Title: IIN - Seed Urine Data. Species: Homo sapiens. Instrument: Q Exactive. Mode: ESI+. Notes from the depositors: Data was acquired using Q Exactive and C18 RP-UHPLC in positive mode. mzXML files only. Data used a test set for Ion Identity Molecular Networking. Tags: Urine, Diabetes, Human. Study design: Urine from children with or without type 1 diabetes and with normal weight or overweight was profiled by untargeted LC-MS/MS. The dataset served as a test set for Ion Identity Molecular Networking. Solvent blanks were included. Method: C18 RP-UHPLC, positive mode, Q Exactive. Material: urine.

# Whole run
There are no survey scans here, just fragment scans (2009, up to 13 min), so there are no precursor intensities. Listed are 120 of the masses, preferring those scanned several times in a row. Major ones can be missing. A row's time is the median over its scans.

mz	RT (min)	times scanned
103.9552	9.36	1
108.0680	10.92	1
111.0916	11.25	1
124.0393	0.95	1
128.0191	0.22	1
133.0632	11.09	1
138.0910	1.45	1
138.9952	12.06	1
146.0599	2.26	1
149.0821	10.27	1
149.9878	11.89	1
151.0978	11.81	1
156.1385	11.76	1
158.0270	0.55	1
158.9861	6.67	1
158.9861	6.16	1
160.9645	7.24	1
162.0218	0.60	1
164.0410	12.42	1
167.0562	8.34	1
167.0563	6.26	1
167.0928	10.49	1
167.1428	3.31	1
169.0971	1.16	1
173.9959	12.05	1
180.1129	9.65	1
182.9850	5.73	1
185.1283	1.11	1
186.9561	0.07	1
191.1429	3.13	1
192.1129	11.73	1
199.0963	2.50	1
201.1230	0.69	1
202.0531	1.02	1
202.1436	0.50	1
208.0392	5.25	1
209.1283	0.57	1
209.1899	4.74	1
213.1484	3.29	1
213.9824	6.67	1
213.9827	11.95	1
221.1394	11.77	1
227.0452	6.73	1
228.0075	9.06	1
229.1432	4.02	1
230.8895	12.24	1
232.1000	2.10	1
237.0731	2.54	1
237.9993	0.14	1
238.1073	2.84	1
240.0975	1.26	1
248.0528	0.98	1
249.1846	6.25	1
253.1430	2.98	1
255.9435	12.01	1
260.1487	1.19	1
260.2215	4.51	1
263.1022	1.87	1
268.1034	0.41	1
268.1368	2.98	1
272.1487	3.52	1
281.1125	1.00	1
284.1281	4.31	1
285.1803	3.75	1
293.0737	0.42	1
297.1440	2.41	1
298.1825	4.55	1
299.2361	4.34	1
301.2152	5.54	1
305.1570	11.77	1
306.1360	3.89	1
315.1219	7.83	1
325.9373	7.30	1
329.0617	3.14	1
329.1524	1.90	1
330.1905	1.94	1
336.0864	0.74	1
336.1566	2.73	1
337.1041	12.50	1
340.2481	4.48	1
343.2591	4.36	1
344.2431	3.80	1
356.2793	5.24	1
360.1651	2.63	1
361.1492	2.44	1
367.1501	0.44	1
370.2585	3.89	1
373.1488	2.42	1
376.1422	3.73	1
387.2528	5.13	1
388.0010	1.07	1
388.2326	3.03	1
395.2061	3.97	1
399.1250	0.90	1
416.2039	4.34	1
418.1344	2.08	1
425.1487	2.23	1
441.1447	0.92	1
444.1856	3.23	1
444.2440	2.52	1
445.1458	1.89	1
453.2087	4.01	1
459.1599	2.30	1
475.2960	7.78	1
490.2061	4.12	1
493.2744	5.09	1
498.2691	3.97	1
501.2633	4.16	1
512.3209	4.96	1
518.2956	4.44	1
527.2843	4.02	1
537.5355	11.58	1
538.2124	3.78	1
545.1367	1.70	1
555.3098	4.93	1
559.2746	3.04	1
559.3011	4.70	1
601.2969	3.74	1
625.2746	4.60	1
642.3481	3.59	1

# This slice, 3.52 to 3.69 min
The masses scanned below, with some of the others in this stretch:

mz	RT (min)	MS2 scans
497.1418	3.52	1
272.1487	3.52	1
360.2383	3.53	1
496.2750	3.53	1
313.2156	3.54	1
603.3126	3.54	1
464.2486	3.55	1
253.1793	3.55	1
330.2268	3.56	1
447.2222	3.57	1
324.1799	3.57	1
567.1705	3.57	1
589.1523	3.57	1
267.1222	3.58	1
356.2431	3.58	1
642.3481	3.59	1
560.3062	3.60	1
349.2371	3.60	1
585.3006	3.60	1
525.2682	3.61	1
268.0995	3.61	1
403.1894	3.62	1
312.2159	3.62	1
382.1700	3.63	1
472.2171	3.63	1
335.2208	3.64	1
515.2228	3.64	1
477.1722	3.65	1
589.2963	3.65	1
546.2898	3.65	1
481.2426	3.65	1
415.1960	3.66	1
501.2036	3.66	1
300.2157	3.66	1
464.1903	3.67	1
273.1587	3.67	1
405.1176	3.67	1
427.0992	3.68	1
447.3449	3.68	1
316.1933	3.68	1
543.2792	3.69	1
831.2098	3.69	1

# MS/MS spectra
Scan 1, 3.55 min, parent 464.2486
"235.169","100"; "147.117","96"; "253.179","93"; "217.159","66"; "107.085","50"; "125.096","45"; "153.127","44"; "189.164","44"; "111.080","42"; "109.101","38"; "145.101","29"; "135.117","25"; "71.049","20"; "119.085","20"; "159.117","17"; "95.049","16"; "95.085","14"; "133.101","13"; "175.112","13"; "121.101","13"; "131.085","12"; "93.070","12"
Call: C21H38NO10+; most likely C21H34O10 as [M+NH4]+. No structure assigned.
Fragment ions: 71.049 C4H7O+; 93.070 C7H9+; 95.049 C6H7O+; 95.085 C7H11+; 107.085 C8H11+; 109.101 C8H13+; 111.080 C7H11O+; 119.085 C9H11+; 121.101 C9H13+; 125.096 C8H13O+; 131.085 C10H11+; 133.101 C10H13+; 135.117 C10H15+; 145.101 C11H13+; 147.117 C11H15+; 153.127 C10H17O+; 159.117 C12H15+; 175.112 C12H15O+; 189.164 C14H21+; 217.159 C15H21O+; 235.169 C15H23O2+; 253.179 C15H25O3+

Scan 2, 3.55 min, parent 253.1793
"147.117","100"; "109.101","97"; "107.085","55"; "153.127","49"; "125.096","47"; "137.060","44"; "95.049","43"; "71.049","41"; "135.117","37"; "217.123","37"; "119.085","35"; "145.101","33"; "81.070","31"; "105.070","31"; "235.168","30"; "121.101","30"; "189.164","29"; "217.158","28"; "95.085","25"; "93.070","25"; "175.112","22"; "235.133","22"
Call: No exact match. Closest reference: 5-hydroxyculmorin, CC1(C)C(O)CCC2(C)C3C(O)CC2(C)C(O)C31 ([M+H-H2O]+ 237.1849), shifted by +15.9949 (+O). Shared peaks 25, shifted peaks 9. That gives C15H25O3+. The scaffold is a hypothesis.
Fragment ions: 81.070 C6H9+; 93.070 C7H9+; 95.049 C6H7O+; 95.085 C7H11+; 105.070 C8H9+; 107.085 C8H11+; 109.101 C8H13+; 119.085 C9H11+; 121.101 C9H13+; 125.096 C8H13O+; 135.117 C10H15+; 147.117 C11H15+; 153.127 C10H17O+; 175.112 C12H15O+; 217.158 C15H21O+ (loss of 2 H2O); 235.168 C15H23O2+ (loss of H2O)

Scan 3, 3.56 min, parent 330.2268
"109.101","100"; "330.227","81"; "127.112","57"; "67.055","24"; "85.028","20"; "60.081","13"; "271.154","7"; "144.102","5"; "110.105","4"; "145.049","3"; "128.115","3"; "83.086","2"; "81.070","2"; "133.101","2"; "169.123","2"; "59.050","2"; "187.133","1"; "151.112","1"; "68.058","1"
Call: C17H32NO5+; most likely C17H31NO5 as [M+H]+. No structure assigned.
Fragment ions: 60.081 C3H10N+; 67.055 C5H7+; 85.028 C4H5O2+; 109.101 C8H13+; 127.112 C8H15O+; 144.102 C7H14NO2+; 271.154 C14H23O5+ (loss of C3H9N); 330.227 C17H32NO5+ (precursor)

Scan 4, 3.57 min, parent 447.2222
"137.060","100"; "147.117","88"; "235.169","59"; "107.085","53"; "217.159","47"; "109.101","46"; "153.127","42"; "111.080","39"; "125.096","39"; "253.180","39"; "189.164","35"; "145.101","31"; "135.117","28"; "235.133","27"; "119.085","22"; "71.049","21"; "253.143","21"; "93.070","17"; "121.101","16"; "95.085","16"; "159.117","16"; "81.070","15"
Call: Elutes with scan 1, and together they fit one molecule, C21H34O10, as [M+NH4]+ there and [M+H]+ here. The ion is then C21H35O10+.
Fragment ions: 71.049 C4H7O+; 81.070 C6H9+; 93.070 C7H9+; 95.085 C7H11+; 107.085 C8H11+; 109.101 C8H13+; 111.080 C7H11O+; 119.085 C9H11+; 121.101 C9H13+; 125.096 C8H13O+; 135.117 C10H15+; 137.060 C8H9O2+; 145.101 C11H13+; 147.117 C11H15+; 153.127 C10H17O+; 159.117 C12H15+; 189.164 C14H21+; 217.159 C15H21O+; 235.133 C14H19O3+; 235.169 C15H23O2+; 253.143 C14H21O4+; 253.180 C15H25O3+

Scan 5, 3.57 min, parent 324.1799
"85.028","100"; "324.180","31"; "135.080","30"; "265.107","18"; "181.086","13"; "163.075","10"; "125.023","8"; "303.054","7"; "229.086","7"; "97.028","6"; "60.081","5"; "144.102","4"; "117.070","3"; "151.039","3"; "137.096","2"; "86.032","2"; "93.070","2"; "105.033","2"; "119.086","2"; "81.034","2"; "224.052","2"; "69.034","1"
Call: The ion is C17H26NO5+. Class: Fatty Acyls.
Fragment ions: 60.081 C3H10N+; 85.028 C4H5O2+; 97.028 C5H5O2+; 125.023 C6H5O3+; 135.080 C9H11O+; 163.075 C10H11O2+; 181.086 C10H13O3+; 229.086 C14H13O3+; 265.107 C14H17O5+ (loss of C3H9N); 324.180 C17H26NO5+ (precursor)

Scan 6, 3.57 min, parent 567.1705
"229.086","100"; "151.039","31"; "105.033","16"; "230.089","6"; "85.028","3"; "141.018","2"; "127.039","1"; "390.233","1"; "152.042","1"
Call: The ion is C26H31O14+.
Fragment ions: 105.033 C7H5O+; 151.039 C8H7O3+; 229.086 C14H13O3+

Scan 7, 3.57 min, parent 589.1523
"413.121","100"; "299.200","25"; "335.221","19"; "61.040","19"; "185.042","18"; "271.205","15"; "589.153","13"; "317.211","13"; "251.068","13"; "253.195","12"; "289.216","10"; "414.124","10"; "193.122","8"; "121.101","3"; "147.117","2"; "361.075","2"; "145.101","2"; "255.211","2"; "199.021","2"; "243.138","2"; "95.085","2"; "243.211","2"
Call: Tentatively O=C(O)C1OC(Oc2ccc(C=Cc3cc(O)cc(OC4OC(CO)C(O)C(O)C4O)c3)cc2)C(O)C(O)C1O or a related isomer (C26H30O14, [M+Na]+).
Fragment ions: 185.042 C6H10NaO5+; 193.122 C12H17O2+; 251.068 C14H12NaO3+; 253.195 C19H25+; 271.205 C19H27O+; 299.200 C20H27O2+; 413.121 C20H22NaO8+; 589.153 C26H30NaO14+ (precursor)

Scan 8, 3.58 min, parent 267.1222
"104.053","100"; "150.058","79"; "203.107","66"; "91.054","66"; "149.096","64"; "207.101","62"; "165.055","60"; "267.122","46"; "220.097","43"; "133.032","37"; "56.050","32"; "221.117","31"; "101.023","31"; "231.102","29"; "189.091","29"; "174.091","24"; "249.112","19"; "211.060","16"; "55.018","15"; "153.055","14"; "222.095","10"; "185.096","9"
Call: Best ion formula, uncertain: C14H19O5+. A better scan would help confirm this.
Fragment ions: 55.018 C3H3O+; 91.054 C7H7+; 101.023 C4H5O3+; 149.096 C10H13O+; 153.055 C8H9O3+; 165.055 C9H9O3+; 185.096 C13H13O+; 189.091 C12H13O2+ (loss of C2H6O3); 203.107 C13H15O2+ (loss of CH2O2 + H2O); 207.101 C12H15O3+ (loss of C2H4O2); 211.060 C10H11O5+ (loss of C4H8); 221.117 C13H17O3+ (loss of CH2O2); 231.102 C14H15O3+ (loss of 2 H2O); 249.112 C14H17O4+ (loss of H2O); 267.122 C14H19O5+ (precursor)

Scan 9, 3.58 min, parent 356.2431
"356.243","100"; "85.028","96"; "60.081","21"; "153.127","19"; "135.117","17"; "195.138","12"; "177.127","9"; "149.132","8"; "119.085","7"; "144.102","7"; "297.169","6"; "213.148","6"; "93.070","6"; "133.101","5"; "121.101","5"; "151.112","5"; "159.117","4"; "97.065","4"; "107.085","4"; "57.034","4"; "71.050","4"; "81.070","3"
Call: Lipid: CAR 12:2;O (C19H33NO5, [M+H]+).
Fragment ions: 60.081 C3H10N+; 85.028 C4H5O2+; 93.070 C7H9+; 97.065 C6H9O+; 107.085 C8H11+; 119.085 C9H11+; 121.101 C9H13+; 133.101 C10H13+; 135.117 C10H15+; 144.102 C7H14NO2+; 149.132 C11H17+; 151.112 C10H15O+; 153.127 C10H17O+; 159.117 C12H15+; 177.127 C12H17O+; 195.138 C12H19O2+; 213.148 C12H21O3+; 297.169 C16H25O5+ (loss of C3H9N); 356.243 C19H34NO5+ (precursor)

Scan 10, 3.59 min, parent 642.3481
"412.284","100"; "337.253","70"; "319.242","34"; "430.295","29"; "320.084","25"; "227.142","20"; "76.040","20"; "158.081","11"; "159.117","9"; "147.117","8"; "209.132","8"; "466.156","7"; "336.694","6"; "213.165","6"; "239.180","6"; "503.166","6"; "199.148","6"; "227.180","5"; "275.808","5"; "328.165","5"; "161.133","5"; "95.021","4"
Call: Tentatively CC(CCC(=O)NCC(=O)O)C1CCC2C3C(O)CC4CC(OC5OC(C(=O)O)C(O)C(O)C5O)CCC4(C)C3CC(O)C12C or a related isomer (C32H51NO12, [M+H]+). Class: Steroids and steroid derivatives.
Fragment ions: 76.040 C2H6NO2+; 147.117 C11H15+; 158.081 C7H12NO3+; 159.117 C12H15+; 161.133 C12H17+; 199.148 C15H19+; 209.132 C16H17+; 227.142 C16H19O+; 239.180 C18H23+; 319.242 C24H31+; 320.084 C23H12O2+•; 337.253 C24H33O+; 412.284 C26H38NO3+; 430.295 C26H40NO4+
Ranked candidates for C32H51NO12 [M+H]+: CC(CCC(=O)NCC(=O)O)C1CCC2C3C(O)CC4CC(OC5OC(C(=O)O)C(O)C(O)C5O)CCC4(C)C3CC(O)C12C: 18%; CC(CCC(=O)NCC(=O)O)C1CCC2C3CCC4CC(OC5OC(C(=O)O)C(O)C(O)C5O)CC(O)C4(C)C3CC(O)C12C: 4%; CC(CCC(=O)NCC(=O)O)C1CCC2C3C(O)CC4CC(O)CCC4(C)C3CC(OC3OC(C(=O)O)C(O)C(O)C3O)C12C (in silico): 3%; something else: 75%

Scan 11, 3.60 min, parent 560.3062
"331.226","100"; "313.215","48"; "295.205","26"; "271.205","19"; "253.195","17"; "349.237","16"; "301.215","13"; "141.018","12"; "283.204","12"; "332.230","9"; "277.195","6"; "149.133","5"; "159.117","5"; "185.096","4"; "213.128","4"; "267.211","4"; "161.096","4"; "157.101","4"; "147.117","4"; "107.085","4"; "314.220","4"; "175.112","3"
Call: C27H46NO11+; most likely C27H42O11 as [M+NH4]+. No structure assigned. Class: Steroids and steroid derivatives.
Fragment ions: 141.018 C6H5O4+; 149.133 C11H17+; 159.117 C12H15+; 185.096 C13H13O+; 213.128 C15H17O+; 253.195 C19H25+; 271.205 C19H27O+; 277.195 C21H25+; 283.204 C20H27O+; 295.205 C21H27O+; 301.215 C20H29O2+; 331.226 C21H31O3+; 349.237 C21H33O4+
Ranked candidates for C27H42O11 [M+NH4]+: CC12CCC(OC3OC(C(=O)O)C(O)C(O)C3O)CC1CCC1C2C(O)CC2(C)C1CCC2(O)C(=O)CO: 12%; Cortolone-3-glucuronide, CC12CC(OC3OC(C(=O)O)C(O)C(O)C3O)CCC1CCC1C2C(=O)CC2(C)C1CCC2(O)C(O)CO: 9%; something else: 79%

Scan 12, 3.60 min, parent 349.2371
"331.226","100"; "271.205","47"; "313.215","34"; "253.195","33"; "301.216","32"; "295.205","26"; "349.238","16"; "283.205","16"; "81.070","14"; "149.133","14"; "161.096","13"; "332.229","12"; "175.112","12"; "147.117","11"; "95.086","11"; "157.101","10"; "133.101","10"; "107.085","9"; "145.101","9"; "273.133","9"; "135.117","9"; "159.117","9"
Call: The ion is C21H33O4+. Class: Steroids and steroid derivatives. Possibly formed in the source.
Fragment ions: 81.070 C6H9+; 95.086 C7H11+; 107.085 C8H11+; 133.101 C10H13+; 135.117 C10H15+; 145.101 C11H13+; 147.117 C11H15+; 149.133 C11H17+; 157.101 C12H13+; 159.117 C12H15+; 161.096 C11H13O+; 175.112 C12H15O+; 253.195 C19H25+; 271.205 C19H27O+ (loss of C2H6O3); 283.205 C20H27O+; 295.205 C21H27O+ (loss of 3 H2O); 301.216 C20H29O2+ (loss of CH4O2); 313.215 C21H29O2+ (loss of 2 H2O); 331.226 C21H31O3+ (loss of H2O); 349.238 C21H33O4+ (precursor)

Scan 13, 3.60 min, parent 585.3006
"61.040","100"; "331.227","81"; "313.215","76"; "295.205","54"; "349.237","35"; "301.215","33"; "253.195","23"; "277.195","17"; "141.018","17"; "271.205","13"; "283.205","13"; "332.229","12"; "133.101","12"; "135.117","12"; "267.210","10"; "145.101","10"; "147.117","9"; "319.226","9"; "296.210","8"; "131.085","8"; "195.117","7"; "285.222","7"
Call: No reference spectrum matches. Candidate ion formulas, none certain: C28H45N2O11+, score 0.26. Fragments with one fitting formula: 147.117 C11H15+, 145.101 C11H13+, 141.018 C6H5O4+, 135.117 C10H15+, 133.101 C10H13+, 131.085 C10H11+.

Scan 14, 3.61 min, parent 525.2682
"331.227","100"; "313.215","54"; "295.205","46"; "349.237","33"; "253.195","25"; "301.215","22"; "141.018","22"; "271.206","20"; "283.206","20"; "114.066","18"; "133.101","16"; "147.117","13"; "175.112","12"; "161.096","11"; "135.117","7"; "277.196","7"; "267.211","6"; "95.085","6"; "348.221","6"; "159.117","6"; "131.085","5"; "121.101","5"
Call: Elutes with scan 11, and together they fit one molecule, C27H42O11, as [M+NH4]+ there and [M+H-H2O]+ here. That would make the ion C27H41O10+.
Fragment ions: 95.085 C7H11+; 121.101 C9H13+; 131.085 C10H11+; 133.101 C10H13+; 135.117 C10H15+; 141.018 C6H5O4+; 147.117 C11H15+; 159.117 C12H15+; 161.096 C11H13O+; 175.112 C12H15O+; 253.195 C19H25+; 267.211 C20H27+; 271.206 C19H27O+; 277.196 C21H25+; 283.206 C20H27O+; 295.205 C21H27O+; 301.215 C20H29O2+; 313.215 C21H29O2+; 331.227 C21H31O3+; 349.237 C21H33O4+
Ranked candidates: CC12CC(=O)C3C(CCC4CC(OC5OC(C(=O)O)C(O)C(O)C5O)CCC43C)C1CCC2C(=O)CO as [M+H]+: 17%; Cortolone-3-glucuronide, CC12CC(OC3OC(C(=O)O)C(O)C(O)C3O)CCC1CCC1C2C(=O)CC2(C)C1CCC2(O)C(O)CO as [M+H-H2O]+: 11%; CC12CC(=O)C3C(CCC4CC(O)CCC43C)C1CCC2C(=O)COC1OC(C(=O)O)C(O)C(O)C1O as [M+H]+: 10%; something else: 62%

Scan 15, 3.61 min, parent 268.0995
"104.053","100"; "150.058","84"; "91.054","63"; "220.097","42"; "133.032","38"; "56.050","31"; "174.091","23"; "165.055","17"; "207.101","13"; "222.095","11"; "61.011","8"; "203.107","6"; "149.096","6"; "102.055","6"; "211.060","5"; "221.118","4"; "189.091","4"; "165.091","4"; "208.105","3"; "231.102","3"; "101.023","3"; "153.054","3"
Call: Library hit: CSCCC(NC(=O)Cc1ccccc1)C(=O)O; C13H17NO3S; [M+H]+.
Fragment ions: 56.050 C3H6N+; 61.011 C2H5S+; 91.054 C7H7+ benzyl/tropylium; 102.055 C4H8NO2+; 104.053 C4H10NS+; 133.032 C5H9O2S+; 150.058 C5H12NO2S+; 174.091 C11H12NO+ (loss of C2H6O2S); 220.097 C12H14NO3+ (loss of CH4S); 222.095 C12H16NOS+ (loss of CH2O2)

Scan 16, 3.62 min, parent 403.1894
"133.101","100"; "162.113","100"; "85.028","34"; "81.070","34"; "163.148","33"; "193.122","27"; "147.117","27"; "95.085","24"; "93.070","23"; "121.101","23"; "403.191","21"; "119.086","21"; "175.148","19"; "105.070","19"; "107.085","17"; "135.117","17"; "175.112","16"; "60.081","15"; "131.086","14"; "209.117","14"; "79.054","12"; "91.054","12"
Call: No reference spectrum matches. Candidate ion formulas, none certain: C18H31N2O6S+, score 0.53. If right, neutral C18H30N2O6S, [M+H]+. Assuming C18H31N2O6S+: fragments: 209.117 C12H17O3+, 193.122 C12H17O2+, 175.148 C13H19+, 175.112 C12H15O+, 163.148 C12H19+, 162.113 C7H16NO3+, 147.117 C11H15+, 135.117 C10H15+, 133.101 C10H13+, 131.086 C10H11+, 121.101 C9H13+, 119.086 C9H11+, 107.085 C8H11+, 105.070 C8H9+, 95.085 C7H11+, 93.070 C7H9+, 91.054 C7H7+, 85.028 C4H5O2+, 81.070 C6H9+, 79.054 C6H7+, 60.081 C3H10N+.

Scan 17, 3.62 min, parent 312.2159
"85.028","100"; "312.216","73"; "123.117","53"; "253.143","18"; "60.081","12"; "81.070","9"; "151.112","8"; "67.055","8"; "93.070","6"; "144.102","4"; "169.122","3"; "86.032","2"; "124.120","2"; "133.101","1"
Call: CAR 10:2, C17H29NO4, [M+H]+; acylcarnitine by its class-specific fragments.
Fragment ions: 60.081 C3H10N+; 67.055 C5H7+; 81.070 C6H9+; 85.028 C4H5O2+; 93.070 C7H9+; 123.117 C9H15+; 151.112 C10H15O+; 253.143 C14H21O4+ (loss of C3H9N); 312.216 C17H30NO4+ (precursor)

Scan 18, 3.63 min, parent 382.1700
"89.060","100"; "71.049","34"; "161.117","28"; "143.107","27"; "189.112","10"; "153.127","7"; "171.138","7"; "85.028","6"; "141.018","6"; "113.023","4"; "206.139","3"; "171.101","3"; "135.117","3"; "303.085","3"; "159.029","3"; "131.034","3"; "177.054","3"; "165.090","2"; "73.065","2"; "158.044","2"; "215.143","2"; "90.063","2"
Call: C15H28NO10+ fits the precursor's mass; [M+NH4]+ of C15H24O10. Structure not assigned.
Fragment ions: 71.049 C4H7O+; 85.028 C4H5O2+; 89.060 C4H9O2+; 141.018 C6H5O4+; 143.107 C8H15O2+; 153.127 C10H17O+; 161.117 C8H17O3+; 171.138 C10H19O2+; 189.112 C9H17O4+

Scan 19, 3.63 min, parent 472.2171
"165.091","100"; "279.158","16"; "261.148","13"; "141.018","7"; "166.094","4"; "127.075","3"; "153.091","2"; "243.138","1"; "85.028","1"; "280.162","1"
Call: [M+NH4]+ of C22H30O10; probably alpha-CEHC glucuronide, Cc1c(C)c2c(c(C)c1OC1OC(C(=O)O)C(O)C(O)C1O)CCC(C)(CCC(=O)O)O2 or a near isomer. Class: Organooxygen compounds.
Fragment ions: 141.018 C6H5O4+; 165.091 C10H13O2+; 261.148 C16H21O3+; 279.158 C16H23O4+
Ranked candidates for C22H30O10 [M+NH4]+: alpha-CEHC glucuronide, Cc1c(C)c2c(c(C)c1OC1OC(C(=O)O)C(O)C(O)C1O)CCC(C)(CCC(=O)O)O2: 36%; something else: 64%

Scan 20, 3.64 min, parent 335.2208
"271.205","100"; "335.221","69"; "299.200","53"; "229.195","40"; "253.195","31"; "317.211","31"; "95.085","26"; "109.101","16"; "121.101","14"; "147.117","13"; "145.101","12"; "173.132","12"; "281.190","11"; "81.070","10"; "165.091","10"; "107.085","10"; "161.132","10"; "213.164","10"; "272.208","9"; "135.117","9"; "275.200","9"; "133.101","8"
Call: The ion is C20H31O4+.
Fragment ions: 81.070 C6H9+; 95.085 C7H11+; 107.085 C8H11+; 109.101 C8H13+; 121.101 C9H13+; 133.101 C10H13+; 135.117 C10H15+; 145.101 C11H13+; 147.117 C11H15+; 161.132 C12H17+; 165.091 C10H13O2+; 173.132 C13H17+; 213.164 C16H21+; 229.195 C17H25+; 253.195 C19H25+; 271.205 C19H27O+ (loss of CH2O2 + H2O); 275.200 C18H27O2+ (loss of C2H4O2); 281.190 C20H25O+ (loss of 3 H2O); 299.200 C20H27O2+ (loss of 2 H2O); 317.211 C20H29O3+ (loss of H2O); 335.221 C20H31O4+ (precursor)

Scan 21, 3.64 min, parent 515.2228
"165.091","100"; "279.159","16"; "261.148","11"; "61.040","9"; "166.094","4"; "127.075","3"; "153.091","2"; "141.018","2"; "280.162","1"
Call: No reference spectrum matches. Candidate ion formulas, none certain: C23H35N2O11+, score 0.60. Assuming C23H35N2O11+: peaks explained: 279.159 C16H23O4+, 261.148 C16H21O3+, 165.091 C10H13O2+.

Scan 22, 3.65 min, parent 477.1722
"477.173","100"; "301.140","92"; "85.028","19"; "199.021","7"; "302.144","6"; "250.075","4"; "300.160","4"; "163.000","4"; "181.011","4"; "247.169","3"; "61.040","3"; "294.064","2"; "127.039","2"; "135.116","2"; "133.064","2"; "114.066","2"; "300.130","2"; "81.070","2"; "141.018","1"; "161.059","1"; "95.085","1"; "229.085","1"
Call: Comes out with scan 19, and together they fit one molecule, C22H30O10, as [M+NH4]+ there and [M+Na]+ here. That would make the ion C22H30NaO10+.
Fragment ions: 85.028 C4H5O2+; 199.021 C6H8NaO6+; 301.140 C16H22NaO4+; 477.173 C22H30NaO10+ (precursor)

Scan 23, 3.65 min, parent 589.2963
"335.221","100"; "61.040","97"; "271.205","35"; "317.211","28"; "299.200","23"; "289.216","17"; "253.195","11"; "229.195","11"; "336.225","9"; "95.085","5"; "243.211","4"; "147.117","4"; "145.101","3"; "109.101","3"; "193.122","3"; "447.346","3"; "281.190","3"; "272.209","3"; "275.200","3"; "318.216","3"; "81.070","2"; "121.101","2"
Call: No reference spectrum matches. Candidate ion formulas, none certain: C27H45N2O12+, score 0.29. Fragments with one fitting formula: 95.085 C7H11+.

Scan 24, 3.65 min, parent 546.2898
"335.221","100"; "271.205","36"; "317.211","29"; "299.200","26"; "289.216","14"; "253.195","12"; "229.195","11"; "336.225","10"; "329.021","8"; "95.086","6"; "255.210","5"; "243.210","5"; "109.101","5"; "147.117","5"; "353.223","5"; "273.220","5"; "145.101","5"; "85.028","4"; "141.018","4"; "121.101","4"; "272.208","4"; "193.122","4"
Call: C26H44NO11+; most likely C26H40O11 as [M+NH4]+. No structure assigned.
Fragment ions: 85.028 C4H5O2+; 95.086 C7H11+; 109.101 C8H13+; 141.018 C6H5O4+; 145.101 C11H13+; 147.117 C11H15+; 229.195 C17H25+; 243.210 C18H27+; 253.195 C19H25+; 255.210 C19H27+; 271.205 C19H27O+; 273.220 C19H29O+; 289.216 C19H29O2+; 299.200 C20H27O2+; 317.211 C20H29O3+; 335.221 C20H31O4+

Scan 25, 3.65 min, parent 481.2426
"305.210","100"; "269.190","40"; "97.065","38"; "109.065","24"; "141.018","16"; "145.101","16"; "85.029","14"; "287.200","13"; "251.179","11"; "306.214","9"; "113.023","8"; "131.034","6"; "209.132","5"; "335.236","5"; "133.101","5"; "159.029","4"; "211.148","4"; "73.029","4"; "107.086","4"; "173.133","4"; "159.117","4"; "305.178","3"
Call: C25H37O9+; most likely C25H36O9 as [M+H]+. No structure assigned. Class: Steroids and steroid derivatives.
Fragment ions: 73.029 C3H5O2+; 85.029 C4H5O2+; 97.065 C6H9O+; 109.065 C7H9O+; 113.023 C5H5O3+; 131.034 C5H7O4+; 133.101 C10H13+; 141.018 C6H5O4+; 145.101 C11H13+; 159.029 C6H7O5+; 209.132 C16H17+; 211.148 C16H19+; 251.179 C19H23+; 269.190 C19H25O+; 287.200 C19H27O2+; 305.210 C19H29O3+; 335.236 C24H31O+

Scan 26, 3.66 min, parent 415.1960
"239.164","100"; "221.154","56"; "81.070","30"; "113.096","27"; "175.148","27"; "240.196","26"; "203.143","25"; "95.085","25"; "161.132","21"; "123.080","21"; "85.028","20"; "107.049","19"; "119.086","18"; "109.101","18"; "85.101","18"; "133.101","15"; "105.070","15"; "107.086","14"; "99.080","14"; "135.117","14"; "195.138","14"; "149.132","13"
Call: The ion is C20H31O9+.
Fragment ions: 81.070 C6H9+; 85.028 C4H5O2+; 85.101 C6H13+; 95.085 C7H11+; 99.080 C6H11O+; 105.070 C8H9+; 107.049 C7H7O+; 107.086 C8H11+; 109.101 C8H13+; 113.096 C7H13O+; 119.086 C9H11+; 123.080 C8H11O+; 133.101 C10H13+; 135.117 C10H15+; 149.132 C11H17+; 161.132 C12H17+; 175.148 C13H19+; 195.138 C12H19O2+; 203.143 C14H19O+; 221.154 C14H21O2+; 239.164 C14H23O3+

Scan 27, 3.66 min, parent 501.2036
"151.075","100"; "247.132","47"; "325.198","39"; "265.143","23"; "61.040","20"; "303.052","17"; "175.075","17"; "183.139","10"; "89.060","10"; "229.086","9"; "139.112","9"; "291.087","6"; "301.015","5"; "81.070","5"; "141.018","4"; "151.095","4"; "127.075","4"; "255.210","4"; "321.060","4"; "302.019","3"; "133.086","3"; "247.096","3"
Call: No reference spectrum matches. No confident formula. Fragments with one fitting formula: 139.112 C9H15O+, 89.060 C4H9O2+.

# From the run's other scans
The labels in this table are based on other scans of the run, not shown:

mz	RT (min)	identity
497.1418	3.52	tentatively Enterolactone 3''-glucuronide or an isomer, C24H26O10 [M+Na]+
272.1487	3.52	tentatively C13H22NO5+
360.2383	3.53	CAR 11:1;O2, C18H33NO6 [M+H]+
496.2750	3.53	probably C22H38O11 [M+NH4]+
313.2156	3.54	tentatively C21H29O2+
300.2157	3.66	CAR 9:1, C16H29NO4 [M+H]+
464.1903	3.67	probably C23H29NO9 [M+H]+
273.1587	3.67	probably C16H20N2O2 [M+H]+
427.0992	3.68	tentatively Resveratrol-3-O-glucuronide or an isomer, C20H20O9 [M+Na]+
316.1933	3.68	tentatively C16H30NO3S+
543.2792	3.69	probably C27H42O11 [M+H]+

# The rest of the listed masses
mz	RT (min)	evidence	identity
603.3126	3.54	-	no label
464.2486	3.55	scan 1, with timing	probably [M+NH4]+ of the molecule that gives 447.2222 (C21H34O10)
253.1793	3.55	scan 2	C15H25O3+
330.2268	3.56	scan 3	probably C17H31NO5 [M+H]+
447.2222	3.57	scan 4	probably C21H34O10 [M+H]+
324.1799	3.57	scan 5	C17H26NO5+
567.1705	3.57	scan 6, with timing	probably [M+H]+ of the molecule that gives 589.1523 (C26H30O14)
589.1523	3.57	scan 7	tentatively O=C(O)C1OC(Oc2ccc(C=Cc3cc(O)cc(OC4OC(CO)C(O)C(O)C4O)c3)cc2)C(O)C(O)C1O or an isomer, C26H30O14 [M+Na]+
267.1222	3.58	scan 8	tentatively C14H19O5+
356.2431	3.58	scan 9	CAR 12:2;O, C19H33NO5 [M+H]+
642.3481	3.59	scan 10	tentatively CC(CCC(=O)NCC(=O)O)C1CCC2C3C(O)CC4CC(OC5OC(C(=O)O)C(O)C(O)C5O)CCC4(C)C3CC(O)C12C or an isomer, C32H51NO12 [M+H]+
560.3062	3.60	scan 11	probably C27H42O11 [M+NH4]+
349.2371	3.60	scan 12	C21H33O4+
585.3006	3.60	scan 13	no label
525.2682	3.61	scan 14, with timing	probably [M+H-H2O]+ of the molecule that gives 560.3062 (C27H42O11)
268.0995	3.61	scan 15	putatively CSCCC(NC(=O)Cc1ccccc1)C(=O)O, C13H17NO3S [M+H]+
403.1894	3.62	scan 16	no label
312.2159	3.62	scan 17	CAR 10:2, C17H29NO4 [M+H]+
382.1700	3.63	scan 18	probably C15H24O10 [M+NH4]+
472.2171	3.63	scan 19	likely alpha-CEHC glucuronide or an isomer, C22H30O10 [M+NH4]+
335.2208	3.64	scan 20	C20H31O4+
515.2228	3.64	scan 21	no label
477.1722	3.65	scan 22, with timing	probably [M+Na]+ of the molecule that gives 472.2171 (likely alpha-CEHC glucuronide or an isomer)
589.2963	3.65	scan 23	no label
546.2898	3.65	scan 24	probably C26H40O11 [M+NH4]+
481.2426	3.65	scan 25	probably C25H36O9 [M+H]+
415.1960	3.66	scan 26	C20H31O9+
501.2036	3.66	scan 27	no label
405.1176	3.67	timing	probably [M+H]+ of the molecule that gives 427.0992 (tentatively Resveratrol-3-O-glucuronide or an isomer)
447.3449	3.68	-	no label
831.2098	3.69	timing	probably [2M+Na]+ of the molecule that gives 427.0992 (tentatively Resveratrol-3-O-glucuronide or an isomer)

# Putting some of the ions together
- At 3.57 min, 2 masses probably come from one molecule, C21H34O10: 447.2222 [M+H]+ and 464.2486 [M+NH4]+.
- At 3.57 min, 2 masses probably come from one molecule, tentatively O=C(O)C1OC(Oc2ccc(C=Cc3cc(O)cc(OC4OC(CO)C(O)C(O)C4O)c3)cc2)C(O)C(O)C1O or an isomer (C26H30O14): 589.1523 [M+Na]+ and 567.1705 [M+H]+.
- At 3.60 min, 2 masses probably come from one molecule, C27H42O11: 560.3062 [M+NH4]+ and 525.2682 [M+H-H2O]+.
- At 3.63 min, 2 masses probably come from one molecule, likely alpha-CEHC glucuronide or an isomer (C22H30O10): 472.2171 [M+NH4]+ and 477.1722 [M+Na]+.
- At 3.68 min, 3 masses probably come from one molecule, tentatively Resveratrol-3-O-glucuronide or an isomer (C20H20O9): 427.0992 [M+Na]+, 405.1176 [M+H]+ and 831.2098 [2M+Na]+.